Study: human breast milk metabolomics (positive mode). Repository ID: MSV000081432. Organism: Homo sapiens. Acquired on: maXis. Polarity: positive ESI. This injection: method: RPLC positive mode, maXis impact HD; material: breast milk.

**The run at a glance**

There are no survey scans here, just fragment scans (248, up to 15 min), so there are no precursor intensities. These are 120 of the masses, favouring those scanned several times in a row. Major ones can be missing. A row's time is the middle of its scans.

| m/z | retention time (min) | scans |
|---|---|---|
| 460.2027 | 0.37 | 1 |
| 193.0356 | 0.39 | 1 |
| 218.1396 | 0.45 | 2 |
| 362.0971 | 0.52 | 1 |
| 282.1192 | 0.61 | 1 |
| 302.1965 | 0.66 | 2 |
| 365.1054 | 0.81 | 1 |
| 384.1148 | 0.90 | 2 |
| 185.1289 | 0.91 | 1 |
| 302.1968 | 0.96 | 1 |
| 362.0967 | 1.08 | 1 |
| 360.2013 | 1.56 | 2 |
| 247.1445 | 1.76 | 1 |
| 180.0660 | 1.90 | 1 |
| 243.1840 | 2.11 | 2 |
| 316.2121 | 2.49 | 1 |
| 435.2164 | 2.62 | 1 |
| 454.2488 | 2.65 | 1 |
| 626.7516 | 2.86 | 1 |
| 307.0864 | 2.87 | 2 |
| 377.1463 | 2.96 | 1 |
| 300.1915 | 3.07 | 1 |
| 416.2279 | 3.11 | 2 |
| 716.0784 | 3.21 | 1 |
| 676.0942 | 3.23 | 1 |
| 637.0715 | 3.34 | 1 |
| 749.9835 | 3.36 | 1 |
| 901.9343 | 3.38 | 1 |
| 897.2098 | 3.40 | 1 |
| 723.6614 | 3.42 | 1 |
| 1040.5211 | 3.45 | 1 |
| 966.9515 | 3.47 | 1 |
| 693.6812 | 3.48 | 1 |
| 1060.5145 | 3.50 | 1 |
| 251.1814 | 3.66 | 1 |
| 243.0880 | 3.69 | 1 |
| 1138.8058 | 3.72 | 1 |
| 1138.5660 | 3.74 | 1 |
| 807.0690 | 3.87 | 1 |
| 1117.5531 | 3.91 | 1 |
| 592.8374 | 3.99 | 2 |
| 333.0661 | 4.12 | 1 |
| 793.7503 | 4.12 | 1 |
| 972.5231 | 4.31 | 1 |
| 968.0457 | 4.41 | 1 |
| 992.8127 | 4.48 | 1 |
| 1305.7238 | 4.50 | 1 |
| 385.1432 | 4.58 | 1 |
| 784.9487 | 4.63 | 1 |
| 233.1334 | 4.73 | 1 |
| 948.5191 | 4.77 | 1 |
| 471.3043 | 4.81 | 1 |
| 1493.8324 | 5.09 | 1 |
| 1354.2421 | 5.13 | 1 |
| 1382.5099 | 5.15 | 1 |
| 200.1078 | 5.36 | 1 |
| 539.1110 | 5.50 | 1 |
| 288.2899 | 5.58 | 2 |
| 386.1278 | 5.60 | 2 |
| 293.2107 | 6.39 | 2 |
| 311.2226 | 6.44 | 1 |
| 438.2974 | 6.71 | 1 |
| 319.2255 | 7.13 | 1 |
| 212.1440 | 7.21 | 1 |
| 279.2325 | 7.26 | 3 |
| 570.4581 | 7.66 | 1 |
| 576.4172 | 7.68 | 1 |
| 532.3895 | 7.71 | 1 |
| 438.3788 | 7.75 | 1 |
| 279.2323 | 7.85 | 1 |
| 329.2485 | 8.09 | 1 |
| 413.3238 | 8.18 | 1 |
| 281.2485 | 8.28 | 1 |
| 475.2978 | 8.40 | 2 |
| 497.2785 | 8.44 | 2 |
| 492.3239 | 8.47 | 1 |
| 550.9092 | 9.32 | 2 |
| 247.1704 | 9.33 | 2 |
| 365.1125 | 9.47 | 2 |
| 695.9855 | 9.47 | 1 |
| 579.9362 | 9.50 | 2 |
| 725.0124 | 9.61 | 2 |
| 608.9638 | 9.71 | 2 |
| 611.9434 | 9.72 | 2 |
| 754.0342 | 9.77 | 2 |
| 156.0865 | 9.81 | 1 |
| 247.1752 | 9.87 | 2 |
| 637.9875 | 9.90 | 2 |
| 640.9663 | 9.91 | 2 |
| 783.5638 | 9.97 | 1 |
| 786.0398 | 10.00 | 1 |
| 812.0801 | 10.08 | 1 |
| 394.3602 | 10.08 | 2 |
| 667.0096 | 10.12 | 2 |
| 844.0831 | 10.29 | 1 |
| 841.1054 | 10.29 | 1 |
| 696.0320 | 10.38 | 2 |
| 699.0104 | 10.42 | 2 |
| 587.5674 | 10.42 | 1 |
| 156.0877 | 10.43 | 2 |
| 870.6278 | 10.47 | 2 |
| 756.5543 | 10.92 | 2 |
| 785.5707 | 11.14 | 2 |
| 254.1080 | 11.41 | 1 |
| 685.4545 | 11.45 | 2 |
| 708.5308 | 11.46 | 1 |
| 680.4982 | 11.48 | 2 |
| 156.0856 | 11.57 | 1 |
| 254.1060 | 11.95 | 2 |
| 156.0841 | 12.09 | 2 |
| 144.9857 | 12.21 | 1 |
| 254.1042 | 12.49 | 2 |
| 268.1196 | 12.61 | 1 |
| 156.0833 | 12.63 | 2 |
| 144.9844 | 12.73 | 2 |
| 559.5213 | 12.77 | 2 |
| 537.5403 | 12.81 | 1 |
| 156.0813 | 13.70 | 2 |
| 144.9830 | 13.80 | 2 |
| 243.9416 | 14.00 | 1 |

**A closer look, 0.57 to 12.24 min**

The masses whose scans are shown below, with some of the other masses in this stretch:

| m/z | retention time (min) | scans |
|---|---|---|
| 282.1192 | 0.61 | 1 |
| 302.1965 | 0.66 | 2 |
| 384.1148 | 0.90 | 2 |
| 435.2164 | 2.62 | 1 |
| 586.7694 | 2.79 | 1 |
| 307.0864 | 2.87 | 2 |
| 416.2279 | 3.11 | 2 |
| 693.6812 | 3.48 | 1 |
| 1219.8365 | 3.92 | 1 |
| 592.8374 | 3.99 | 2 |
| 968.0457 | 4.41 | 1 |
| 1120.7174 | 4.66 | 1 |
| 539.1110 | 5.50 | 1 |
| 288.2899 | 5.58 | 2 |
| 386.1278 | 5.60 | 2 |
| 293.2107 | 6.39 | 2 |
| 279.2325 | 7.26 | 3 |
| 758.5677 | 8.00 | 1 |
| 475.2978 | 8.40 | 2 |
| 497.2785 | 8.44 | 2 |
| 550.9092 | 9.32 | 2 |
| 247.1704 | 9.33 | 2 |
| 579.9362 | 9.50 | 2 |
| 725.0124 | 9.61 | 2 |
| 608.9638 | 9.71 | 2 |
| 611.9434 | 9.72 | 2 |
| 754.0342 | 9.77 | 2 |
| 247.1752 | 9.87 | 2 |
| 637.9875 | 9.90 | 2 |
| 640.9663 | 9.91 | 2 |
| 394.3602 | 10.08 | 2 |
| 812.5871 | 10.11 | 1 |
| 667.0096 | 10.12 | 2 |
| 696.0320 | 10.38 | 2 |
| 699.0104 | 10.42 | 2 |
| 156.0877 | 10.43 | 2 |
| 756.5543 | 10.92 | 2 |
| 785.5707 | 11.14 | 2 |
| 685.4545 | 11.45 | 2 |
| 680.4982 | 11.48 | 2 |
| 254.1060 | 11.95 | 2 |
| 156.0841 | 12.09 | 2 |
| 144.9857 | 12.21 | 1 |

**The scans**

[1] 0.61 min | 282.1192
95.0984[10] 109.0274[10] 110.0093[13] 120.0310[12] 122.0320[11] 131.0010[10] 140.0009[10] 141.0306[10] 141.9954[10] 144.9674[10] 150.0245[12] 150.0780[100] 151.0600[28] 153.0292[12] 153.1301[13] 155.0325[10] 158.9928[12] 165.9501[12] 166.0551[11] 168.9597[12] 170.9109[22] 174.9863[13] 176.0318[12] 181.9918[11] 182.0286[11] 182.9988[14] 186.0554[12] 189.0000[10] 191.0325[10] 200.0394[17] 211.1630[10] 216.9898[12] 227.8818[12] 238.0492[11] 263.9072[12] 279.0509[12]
Losses from the precursor: C5H8O4 to 150.0780. Composition C11H16N5O4+; not identified further. A better scan would help confirm this. Much of the strong signal is not assigned to this ion.

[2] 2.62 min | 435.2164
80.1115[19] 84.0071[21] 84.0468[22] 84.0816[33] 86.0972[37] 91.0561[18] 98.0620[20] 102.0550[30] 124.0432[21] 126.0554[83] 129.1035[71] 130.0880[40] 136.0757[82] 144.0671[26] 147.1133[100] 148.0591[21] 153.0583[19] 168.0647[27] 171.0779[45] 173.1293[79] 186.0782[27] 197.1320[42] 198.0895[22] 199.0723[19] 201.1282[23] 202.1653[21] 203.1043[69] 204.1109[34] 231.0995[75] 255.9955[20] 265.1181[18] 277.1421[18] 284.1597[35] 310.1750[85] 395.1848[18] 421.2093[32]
Low-mass fragments fit 130.0880 C6H12NO2+, 102.0550 C4H8NO2+, 86.0972 C5H12N+, 84.0816 C5H10N+, 84.0071 C3H2NO2+. Commonly read as 86.0972 (leucine or isoleucine immonium), 84.0816 (lysine or pipecolate immonium), though other structures fit.

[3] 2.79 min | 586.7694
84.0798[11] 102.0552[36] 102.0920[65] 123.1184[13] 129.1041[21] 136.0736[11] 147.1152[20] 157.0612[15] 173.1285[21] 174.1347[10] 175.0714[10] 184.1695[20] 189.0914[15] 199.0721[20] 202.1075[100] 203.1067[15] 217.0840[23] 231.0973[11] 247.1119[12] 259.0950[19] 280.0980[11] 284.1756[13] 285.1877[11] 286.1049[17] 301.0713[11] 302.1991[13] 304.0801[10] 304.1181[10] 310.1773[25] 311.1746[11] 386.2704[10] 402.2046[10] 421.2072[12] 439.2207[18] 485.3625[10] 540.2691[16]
Low-mass fragments fit 129.1041 C6H13N2O+, 123.1184 C9H15+, 102.0552 C4H8NO2+, 84.0798 C5H10N+.

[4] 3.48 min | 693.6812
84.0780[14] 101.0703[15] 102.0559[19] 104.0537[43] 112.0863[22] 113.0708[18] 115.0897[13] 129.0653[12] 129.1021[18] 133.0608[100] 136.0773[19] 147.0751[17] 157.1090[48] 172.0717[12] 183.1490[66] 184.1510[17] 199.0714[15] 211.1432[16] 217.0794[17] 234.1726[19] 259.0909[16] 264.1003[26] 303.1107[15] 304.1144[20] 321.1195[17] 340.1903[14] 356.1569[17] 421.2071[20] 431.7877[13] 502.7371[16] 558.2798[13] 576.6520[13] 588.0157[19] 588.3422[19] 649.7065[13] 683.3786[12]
Low-mass fragments fit 147.0751 C5H11N2O3+, 102.0559 C4H8NO2+, 101.0703 C4H9N2O+.

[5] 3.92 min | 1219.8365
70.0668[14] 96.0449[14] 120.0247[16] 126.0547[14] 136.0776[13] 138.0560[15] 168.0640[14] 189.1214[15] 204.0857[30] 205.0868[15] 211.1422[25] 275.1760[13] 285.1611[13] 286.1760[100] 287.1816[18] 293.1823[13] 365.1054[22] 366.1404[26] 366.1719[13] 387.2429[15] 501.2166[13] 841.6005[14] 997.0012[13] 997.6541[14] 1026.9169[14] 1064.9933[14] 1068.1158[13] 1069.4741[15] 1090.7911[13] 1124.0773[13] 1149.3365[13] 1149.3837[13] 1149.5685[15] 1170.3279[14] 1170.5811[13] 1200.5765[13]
Losses from the precursor: C5H7NO3 to 1090.7911. Low-mass fragments fit 70.0668 C4H8N+.

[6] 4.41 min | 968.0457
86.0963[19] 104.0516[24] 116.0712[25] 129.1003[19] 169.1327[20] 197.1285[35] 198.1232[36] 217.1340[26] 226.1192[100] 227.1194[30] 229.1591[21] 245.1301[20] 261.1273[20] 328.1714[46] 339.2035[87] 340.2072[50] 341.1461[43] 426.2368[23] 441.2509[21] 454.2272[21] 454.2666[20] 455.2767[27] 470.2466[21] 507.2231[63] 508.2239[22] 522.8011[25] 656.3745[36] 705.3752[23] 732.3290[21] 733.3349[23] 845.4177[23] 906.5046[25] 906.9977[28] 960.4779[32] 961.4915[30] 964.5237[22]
Low-mass fragments fit 116.0712 C5H10NO2+, 86.0963 C5H12N+. Commonly read as 86.0963 (leucine or isoleucine immonium), though other structures fit.

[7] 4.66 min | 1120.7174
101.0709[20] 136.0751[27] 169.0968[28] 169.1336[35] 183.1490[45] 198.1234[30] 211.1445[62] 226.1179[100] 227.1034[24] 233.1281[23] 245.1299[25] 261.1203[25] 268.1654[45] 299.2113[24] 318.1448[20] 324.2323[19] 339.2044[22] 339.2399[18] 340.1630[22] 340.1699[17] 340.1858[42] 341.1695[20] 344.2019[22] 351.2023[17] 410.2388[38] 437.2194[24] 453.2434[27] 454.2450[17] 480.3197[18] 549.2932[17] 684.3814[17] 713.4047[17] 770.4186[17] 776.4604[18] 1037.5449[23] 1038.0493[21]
Low-mass fragments fit 101.0709 C4H9N2O+.

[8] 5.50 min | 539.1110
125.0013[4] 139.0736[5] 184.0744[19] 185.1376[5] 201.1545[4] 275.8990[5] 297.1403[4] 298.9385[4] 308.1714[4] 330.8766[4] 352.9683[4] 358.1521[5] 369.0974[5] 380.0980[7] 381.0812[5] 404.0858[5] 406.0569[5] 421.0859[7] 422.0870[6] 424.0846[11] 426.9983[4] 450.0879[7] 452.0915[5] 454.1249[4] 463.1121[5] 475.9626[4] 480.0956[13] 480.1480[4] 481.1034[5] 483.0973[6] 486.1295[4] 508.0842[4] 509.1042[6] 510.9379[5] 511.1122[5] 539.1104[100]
Losses from the precursor: CH2O to 509.1042.

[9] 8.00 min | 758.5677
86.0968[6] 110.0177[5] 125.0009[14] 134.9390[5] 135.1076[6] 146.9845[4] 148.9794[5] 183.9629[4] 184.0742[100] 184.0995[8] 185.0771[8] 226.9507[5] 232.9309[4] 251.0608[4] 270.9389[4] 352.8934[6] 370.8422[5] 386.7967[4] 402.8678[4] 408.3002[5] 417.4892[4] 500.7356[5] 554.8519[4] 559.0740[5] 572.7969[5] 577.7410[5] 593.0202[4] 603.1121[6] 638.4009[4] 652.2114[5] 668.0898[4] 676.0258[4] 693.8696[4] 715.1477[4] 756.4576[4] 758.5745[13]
Fragment formulas: 125.0009 C2H6O4P+, 86.0968 C5H12N+. C42H81NO8P+; most likely C42H80NO8P as [M+H]+. No structure assigned. Estimated probability 0.82.

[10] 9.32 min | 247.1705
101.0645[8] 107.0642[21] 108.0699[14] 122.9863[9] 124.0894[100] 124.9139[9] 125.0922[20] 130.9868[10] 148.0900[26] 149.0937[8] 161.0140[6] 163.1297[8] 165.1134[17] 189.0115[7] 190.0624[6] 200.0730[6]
Best ion formula, uncertain: C16H23O2+. A better scan would help confirm this. Estimated probability 0.79.

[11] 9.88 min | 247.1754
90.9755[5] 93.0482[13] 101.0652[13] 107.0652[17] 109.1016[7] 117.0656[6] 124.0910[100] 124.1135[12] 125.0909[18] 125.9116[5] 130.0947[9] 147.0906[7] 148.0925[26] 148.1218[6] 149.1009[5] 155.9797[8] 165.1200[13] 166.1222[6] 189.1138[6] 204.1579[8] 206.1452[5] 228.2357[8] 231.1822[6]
The ion at 124.0910 would be the monomer if this is a proton-bound dimer.

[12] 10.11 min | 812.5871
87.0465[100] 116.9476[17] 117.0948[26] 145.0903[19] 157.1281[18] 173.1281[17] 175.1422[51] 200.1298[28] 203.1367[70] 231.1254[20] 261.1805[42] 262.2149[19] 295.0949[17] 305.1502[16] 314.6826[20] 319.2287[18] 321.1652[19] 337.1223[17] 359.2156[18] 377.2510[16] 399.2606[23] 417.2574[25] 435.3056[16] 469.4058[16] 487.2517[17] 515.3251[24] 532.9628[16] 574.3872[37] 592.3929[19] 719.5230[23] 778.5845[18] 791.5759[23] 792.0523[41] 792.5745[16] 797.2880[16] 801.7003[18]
Best ion formula, uncertain: C43H83NNaO11+. This ion alone may not settle the call. Much of the strong signal is not assigned to this ion.

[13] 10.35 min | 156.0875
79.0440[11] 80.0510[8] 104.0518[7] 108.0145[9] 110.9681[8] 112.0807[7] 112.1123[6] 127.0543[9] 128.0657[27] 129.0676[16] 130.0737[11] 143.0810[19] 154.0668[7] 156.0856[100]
Low-mass fragments fit 80.0510 C5H6N+.

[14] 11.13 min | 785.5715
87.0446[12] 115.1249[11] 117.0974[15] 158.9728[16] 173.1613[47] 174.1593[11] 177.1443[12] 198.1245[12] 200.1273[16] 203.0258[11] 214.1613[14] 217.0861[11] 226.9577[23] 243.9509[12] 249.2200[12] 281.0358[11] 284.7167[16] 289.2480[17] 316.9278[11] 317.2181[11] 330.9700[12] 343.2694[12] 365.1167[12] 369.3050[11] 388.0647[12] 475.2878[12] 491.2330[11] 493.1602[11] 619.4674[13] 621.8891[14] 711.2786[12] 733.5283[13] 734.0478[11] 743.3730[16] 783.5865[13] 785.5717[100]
Low-mass fragments fit 174.1593 C8H20N3O+, 115.1249 C6H15N2+, 87.0446 C4H7O2+.

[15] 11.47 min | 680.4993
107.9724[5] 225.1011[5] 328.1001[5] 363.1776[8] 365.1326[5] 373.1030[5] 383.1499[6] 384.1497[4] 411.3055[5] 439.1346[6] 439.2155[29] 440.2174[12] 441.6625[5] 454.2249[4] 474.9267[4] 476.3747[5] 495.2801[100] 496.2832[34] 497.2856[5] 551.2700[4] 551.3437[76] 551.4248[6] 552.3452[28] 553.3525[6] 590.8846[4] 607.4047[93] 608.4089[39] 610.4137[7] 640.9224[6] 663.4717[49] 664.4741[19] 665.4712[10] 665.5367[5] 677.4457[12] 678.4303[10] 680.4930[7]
Losses from the precursor: NH3 to 663.4717. Tentative formulas, best first: C39H71NO6P+, score 0.12.

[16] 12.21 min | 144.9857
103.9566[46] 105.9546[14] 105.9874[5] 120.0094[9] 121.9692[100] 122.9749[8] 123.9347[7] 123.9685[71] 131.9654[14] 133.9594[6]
Likely inorganic or metal-containing ion. Estimated probability 0.80.

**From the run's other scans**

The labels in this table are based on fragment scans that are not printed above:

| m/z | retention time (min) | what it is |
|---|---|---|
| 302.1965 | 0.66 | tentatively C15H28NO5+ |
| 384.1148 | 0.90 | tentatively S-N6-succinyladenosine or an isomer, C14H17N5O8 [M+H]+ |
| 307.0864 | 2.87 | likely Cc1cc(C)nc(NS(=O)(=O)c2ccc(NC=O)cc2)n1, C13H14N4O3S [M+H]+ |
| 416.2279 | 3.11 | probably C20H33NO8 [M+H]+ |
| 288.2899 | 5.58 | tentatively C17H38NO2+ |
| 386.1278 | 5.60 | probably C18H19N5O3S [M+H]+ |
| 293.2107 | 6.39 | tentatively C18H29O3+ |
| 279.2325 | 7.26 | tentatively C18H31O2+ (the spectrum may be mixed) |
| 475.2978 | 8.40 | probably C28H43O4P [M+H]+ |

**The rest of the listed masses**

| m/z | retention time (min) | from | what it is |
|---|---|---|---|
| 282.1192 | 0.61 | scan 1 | probably C11H16N5O4+ (the spectrum may be mixed) |
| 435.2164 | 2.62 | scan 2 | unknown |
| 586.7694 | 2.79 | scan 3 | unknown |
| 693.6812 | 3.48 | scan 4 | unknown |
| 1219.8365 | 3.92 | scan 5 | unknown |
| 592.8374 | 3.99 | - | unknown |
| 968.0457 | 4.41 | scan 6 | unknown |
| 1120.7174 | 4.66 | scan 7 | unknown |
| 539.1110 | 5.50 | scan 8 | unknown |
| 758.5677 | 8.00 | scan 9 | probably C42H80NO8P [M+H]+ |
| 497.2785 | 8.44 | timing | probably [M+Na]+ of the molecule that gives 475.2978 (C28H43O4P) |
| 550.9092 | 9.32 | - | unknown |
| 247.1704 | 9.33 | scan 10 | tentatively C16H23O2+ |
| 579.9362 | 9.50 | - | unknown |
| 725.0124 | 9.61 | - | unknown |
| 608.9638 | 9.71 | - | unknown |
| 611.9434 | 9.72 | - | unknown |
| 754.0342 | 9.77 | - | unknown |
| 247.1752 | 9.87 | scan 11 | unknown |
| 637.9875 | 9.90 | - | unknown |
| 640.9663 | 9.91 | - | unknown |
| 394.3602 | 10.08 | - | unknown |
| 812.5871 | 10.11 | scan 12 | tentatively C43H83NNaO11+ (the spectrum may be mixed) |
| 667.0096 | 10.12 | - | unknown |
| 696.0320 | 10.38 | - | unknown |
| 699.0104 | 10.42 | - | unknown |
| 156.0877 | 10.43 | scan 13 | unknown |
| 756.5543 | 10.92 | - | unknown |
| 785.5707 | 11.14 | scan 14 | unknown |
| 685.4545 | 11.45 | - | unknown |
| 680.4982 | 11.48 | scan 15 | unknown |
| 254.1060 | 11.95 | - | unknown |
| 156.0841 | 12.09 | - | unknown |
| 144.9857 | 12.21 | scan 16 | probably an inorganic or metal-containing ion |

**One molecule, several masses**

- At 8.40 min, 2 masses probably come from one molecule, C28H43O4P: 475.2978 [M+H]+ and 497.2785 [M+Na]+.